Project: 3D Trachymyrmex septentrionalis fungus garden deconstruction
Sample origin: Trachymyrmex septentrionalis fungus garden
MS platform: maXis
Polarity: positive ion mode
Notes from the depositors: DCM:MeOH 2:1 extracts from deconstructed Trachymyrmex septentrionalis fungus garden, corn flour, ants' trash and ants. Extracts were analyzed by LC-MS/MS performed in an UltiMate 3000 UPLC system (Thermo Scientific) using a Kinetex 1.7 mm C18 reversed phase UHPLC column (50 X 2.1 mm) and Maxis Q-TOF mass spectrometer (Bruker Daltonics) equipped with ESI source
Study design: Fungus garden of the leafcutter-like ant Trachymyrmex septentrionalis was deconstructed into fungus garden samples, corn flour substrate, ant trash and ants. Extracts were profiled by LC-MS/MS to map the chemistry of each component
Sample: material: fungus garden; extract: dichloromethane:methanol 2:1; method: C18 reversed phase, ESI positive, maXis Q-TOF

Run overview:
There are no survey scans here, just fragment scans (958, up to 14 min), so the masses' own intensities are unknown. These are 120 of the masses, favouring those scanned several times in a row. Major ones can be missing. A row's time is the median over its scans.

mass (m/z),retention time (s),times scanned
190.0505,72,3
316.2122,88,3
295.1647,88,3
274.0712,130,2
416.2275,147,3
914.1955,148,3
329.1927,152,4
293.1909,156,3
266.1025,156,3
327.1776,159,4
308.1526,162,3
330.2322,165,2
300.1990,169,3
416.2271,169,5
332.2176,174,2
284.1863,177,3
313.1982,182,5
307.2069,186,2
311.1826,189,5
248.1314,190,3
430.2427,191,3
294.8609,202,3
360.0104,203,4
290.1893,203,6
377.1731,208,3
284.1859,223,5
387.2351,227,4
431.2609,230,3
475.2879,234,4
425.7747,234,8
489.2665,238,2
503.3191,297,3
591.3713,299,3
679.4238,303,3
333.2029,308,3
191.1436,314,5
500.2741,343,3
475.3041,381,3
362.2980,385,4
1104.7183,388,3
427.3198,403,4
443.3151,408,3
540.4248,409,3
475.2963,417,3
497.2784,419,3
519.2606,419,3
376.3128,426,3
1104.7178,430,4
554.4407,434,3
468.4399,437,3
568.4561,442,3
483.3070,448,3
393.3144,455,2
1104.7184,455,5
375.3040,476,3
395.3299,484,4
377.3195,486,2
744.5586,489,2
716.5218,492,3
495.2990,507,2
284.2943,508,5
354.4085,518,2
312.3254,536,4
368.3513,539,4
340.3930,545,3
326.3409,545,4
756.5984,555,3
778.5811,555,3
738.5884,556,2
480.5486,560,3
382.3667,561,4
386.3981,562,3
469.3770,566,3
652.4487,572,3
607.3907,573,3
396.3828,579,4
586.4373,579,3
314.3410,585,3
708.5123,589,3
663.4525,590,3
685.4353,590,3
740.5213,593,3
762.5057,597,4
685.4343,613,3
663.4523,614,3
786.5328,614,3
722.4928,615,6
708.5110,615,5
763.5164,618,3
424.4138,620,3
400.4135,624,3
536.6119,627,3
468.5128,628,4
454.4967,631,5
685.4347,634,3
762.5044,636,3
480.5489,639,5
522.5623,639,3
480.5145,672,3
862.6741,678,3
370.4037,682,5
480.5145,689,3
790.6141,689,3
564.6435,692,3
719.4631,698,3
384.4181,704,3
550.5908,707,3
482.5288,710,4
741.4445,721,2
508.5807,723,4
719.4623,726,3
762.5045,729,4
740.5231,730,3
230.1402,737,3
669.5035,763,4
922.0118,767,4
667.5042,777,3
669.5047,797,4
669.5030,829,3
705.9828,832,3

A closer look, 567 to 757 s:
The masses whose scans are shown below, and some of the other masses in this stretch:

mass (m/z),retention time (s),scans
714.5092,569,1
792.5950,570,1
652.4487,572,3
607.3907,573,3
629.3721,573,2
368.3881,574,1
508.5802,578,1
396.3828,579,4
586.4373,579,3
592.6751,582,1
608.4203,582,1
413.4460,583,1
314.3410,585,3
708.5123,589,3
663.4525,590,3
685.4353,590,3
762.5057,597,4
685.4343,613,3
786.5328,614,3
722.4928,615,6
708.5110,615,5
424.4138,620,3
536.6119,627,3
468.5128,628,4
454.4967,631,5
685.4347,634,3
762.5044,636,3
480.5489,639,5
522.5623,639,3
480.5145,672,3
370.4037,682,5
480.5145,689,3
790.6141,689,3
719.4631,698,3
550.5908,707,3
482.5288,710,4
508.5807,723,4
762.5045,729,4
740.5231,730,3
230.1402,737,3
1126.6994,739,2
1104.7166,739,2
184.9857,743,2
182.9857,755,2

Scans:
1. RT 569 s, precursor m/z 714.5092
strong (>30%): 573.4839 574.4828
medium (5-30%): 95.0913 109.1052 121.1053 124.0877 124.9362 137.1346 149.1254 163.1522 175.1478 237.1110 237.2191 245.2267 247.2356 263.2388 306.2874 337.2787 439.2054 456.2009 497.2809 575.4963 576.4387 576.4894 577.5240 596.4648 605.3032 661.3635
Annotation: Likely formula C39H72NO8P ([M+H]+, ion C39H73NO8P+). Likely class: Glycerophospholipids.
Assigned peaks:
- 577.5240 C37H69O4+
- 576.4387 C31H63NO6P+
- 574.4828 C36H64NO4+
- 337.2787 C24H35N+•
- 263.2388 C18H31O+
- 245.2267 C18H29+
- 175.1478 C13H19+

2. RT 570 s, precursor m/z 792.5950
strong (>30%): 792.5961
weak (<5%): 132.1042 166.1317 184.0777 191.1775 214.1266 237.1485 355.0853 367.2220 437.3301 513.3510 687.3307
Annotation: Ion formula probably C44H83NNaO9+. This ion alone may not settle the call.

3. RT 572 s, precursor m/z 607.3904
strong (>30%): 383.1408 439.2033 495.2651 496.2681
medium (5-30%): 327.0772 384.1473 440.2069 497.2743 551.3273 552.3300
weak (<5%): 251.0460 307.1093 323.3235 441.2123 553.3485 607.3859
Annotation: Likely formula C38H55O4P ([M+H]+, ion C38H56O4P+). Likely class: Organic phosphoric acids and derivatives.
Ranked candidates for C38H55O4P [M+H]+:
- CC(C)(C)c1ccc(OP(=O)(Oc2ccc(C(C)(C)C)cc2C(C)(C)C)Oc2ccc(C(C)(C)C)cc2C(C)(C)C)cc1 (in silico) 0.20
- something else 0.80
Assigned peaks:
- 551.3273 C34H48O4P+ (C4H8 lost)
- 495.2651 C30H40O4P+
- 439.2033 C26H32O4P+
- 383.1408 C22H24O4P+
- 327.0772 C18H16O4P+

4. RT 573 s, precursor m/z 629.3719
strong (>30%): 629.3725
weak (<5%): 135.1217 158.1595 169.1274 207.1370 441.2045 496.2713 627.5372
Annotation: Comes out with scan 3, and the two masses fit one molecule, C38H55O4P, as [M+H]+ there and [M+Na]+ here. So this ion is probably C38H55NaO4P+.

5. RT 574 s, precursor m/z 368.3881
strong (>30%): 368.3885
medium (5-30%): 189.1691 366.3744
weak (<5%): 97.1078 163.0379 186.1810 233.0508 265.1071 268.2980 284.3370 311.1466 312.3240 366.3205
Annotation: Ion formula probably C24H50NO+.

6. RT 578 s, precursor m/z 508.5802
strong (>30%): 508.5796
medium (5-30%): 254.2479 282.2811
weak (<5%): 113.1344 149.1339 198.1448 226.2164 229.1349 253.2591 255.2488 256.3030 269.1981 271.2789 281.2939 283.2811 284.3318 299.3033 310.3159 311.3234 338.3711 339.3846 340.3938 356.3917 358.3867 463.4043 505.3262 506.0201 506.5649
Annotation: Ion formula probably C35H74N+. A better scan would help confirm this.

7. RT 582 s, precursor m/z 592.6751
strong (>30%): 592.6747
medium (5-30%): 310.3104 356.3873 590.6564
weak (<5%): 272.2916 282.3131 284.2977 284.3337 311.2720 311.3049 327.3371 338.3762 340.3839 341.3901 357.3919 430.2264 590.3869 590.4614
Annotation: Ion formula probably C41H86N+. A better scan would help confirm this.

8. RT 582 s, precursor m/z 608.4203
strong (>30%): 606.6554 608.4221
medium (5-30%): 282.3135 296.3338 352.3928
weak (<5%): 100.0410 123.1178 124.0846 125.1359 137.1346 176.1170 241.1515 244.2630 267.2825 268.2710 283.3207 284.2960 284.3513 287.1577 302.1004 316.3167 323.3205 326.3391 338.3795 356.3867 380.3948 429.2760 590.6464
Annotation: Ion formula probably C36H60NNaO3P+. This ion alone may not settle the call.

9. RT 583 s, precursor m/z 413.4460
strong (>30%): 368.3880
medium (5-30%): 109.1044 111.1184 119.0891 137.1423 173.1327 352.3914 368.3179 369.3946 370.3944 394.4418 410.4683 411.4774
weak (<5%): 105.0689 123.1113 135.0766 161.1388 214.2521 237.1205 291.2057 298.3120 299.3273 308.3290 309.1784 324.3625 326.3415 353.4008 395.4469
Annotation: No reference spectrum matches. Tentative formulas, best first: C26H57N2O+, score 0.17. Mass differences fit C2H7N to 368.3880. Small ions: 173.1327 C13H17+.

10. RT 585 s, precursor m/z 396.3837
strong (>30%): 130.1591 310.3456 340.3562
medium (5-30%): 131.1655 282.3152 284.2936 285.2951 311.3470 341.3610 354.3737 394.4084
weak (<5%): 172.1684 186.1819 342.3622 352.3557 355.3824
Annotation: Ion formula probably C25H50NO2+. A better scan would help confirm this.

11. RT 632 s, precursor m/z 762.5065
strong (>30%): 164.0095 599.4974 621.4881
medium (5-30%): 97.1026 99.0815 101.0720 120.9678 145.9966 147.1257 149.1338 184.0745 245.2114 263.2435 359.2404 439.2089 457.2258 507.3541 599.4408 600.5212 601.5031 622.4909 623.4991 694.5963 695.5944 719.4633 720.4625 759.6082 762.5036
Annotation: Ion formula probably C43H73NO8P+.

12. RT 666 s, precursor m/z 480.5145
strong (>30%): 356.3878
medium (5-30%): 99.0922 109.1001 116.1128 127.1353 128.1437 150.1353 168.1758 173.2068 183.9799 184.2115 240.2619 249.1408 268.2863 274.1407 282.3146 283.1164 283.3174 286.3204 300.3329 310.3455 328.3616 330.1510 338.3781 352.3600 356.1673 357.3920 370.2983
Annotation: Ion formula probably C32H66NO+.
Assigned peaks:
- 356.3878 C23H50NO+
- 352.3600 C23H46NO+
- 338.3781 C23H48N+
- 282.3146 C19H40N+
- 168.1758 C11H22N+
- 128.1437 C8H18N+

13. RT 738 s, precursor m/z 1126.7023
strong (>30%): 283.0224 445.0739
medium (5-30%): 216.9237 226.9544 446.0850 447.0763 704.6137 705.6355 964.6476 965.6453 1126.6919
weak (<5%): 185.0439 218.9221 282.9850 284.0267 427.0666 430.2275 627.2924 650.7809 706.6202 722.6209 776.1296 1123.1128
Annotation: Ion formula probably C54H106NNaO19P+. A better scan would help confirm this.
Ranked candidates for C54H106NO19P [M+Na]+:
- MIPC-D (C24), CCCCCCCCCCCCCCCCCCCCCC(O)C(O)C(=O)NC(COP(=O)(O)OC1C(O)C(O)C(O)C(O)C1OC1OC(CO)C(O)C(O)C1O)C(O)C(O)CCCCCCCCCCCCCC 0.16
- something else 0.84
Assigned peaks:
- 1126.6919 precursor
- 964.6476 C48H96NNaO14P+

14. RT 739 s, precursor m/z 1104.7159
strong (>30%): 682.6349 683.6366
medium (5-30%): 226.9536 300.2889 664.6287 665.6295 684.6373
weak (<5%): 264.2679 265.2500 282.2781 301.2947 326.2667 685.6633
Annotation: Tentatively MIPC-D (C24), CCCCCCCCCCCCCCCCCCCCCC(O)C(O)C(=O)NC(COP(=O)(O)OC1C(O)C(O)C(O)C(O)C1OC1OC(CO)C(O)C(O)C1O)C(O)C(O)CCCCCCCCCCCCCC or a related isomer (C54H106NO19P, [M+H]+).
Ranked candidates for C54H106NO19P [M+H]+:
- MIPC-D (C24), CCCCCCCCCCCCCCCCCCCCCC(O)C(O)C(=O)NC(COP(=O)(O)OC1C(O)C(O)C(O)C(O)C1OC1OC(CO)C(O)C(O)C1O)C(O)C(O)CCCCCCCCCCCCCC 0.10
- something else 0.90
Assigned peaks:
- 682.6349 C42H84NO5+
- 664.6287 C42H82NO4+
- 300.2889 C18H38NO2+

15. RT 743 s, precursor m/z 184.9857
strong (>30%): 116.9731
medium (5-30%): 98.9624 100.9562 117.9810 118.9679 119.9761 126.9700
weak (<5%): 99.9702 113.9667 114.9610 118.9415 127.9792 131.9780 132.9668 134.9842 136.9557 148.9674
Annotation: Reads as inorganic or metal-containing ion.

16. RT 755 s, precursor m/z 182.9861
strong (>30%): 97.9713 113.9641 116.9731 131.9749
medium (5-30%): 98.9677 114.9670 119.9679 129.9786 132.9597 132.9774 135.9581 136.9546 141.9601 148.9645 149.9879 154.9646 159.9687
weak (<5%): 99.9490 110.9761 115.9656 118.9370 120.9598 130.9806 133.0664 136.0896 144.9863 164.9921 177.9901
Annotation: Reads as inorganic or metal-containing ion.

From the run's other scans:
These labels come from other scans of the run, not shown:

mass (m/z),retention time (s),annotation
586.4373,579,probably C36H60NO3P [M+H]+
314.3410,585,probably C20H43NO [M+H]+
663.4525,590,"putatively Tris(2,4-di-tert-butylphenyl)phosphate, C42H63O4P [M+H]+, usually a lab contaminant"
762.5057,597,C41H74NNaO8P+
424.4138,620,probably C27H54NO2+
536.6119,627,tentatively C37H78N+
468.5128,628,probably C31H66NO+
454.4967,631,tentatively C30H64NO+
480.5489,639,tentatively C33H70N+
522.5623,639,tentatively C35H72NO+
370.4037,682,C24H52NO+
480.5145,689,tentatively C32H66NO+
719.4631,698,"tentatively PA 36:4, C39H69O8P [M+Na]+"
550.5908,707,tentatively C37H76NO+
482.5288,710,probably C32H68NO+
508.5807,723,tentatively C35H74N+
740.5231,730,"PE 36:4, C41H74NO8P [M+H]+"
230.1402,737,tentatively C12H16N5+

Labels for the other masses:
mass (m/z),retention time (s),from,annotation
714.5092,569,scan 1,probably C39H72NO8P [M+H]+
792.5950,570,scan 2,tentatively C44H83NNaO9+
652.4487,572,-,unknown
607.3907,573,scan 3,probably C38H55O4P [M+H]+
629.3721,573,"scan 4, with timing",probably [M+Na]+ of the molecule that gives 607.3907 (C38H55O4P)
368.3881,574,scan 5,tentatively C24H50NO+
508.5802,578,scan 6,tentatively C35H74N+
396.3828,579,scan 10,tentatively C25H50NO2+
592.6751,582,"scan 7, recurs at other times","tentatively C41H86N+ (perhaps background, or a peak's tail)"
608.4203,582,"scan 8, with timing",probably [M+Na]+ of the molecule that gives 586.4373 (C36H60NO3P)
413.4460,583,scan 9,unknown
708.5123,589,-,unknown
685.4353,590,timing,"probably [M+Na]+ of the molecule that gives 663.4525 (putatively Tris(2,4-di-tert-butylphenyl)phosphate), usually a lab contaminant"
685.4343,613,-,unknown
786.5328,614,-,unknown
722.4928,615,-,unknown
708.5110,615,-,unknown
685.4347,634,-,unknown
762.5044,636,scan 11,tentatively C43H73NO8P+
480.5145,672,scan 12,tentatively C32H66NO+
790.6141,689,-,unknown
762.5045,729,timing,probably [M+Na]+ of the molecule that gives 740.5231 (PE 36:4)
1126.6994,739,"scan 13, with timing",probably [M+Na]+ of the molecule that gives 1104.7166 (tentatively MIPC-D (C24) or an isomer)
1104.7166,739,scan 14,"tentatively MIPC-D (C24) or an isomer, C54H106NO19P [M+H]+"
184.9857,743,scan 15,probably an inorganic or metal-containing ion
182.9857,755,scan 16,probably an inorganic or metal-containing ion

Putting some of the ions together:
- At 573 s, 2 masses probably come from one molecule, C38H55O4P: 607.3907 [M+H]+ and 629.3721 [M+Na]+.
- At 579 s, 2 masses probably come from one molecule, C36H60NO3P: 586.4373 [M+H]+ and 608.4203 [M+Na]+.
- At 590 s, 2 masses probably come from one molecule, putatively Tris(2,4-di-tert-butylphenyl)phosphate (C42H63O4P), usually a lab contaminant: 663.4525 [M+H]+ and 685.4353 [M+Na]+.
- At 730 s, 2 masses probably come from one molecule, PE 36:4 (C41H74NO8P): 740.5231 [M+H]+ and 762.5045 [M+Na]+.
- At 739 s, 2 masses probably come from one molecule, tentatively MIPC-D (C24) or an isomer (C54H106NO19P): 1104.7166 [M+H]+ and 1126.6994 [M+Na]+.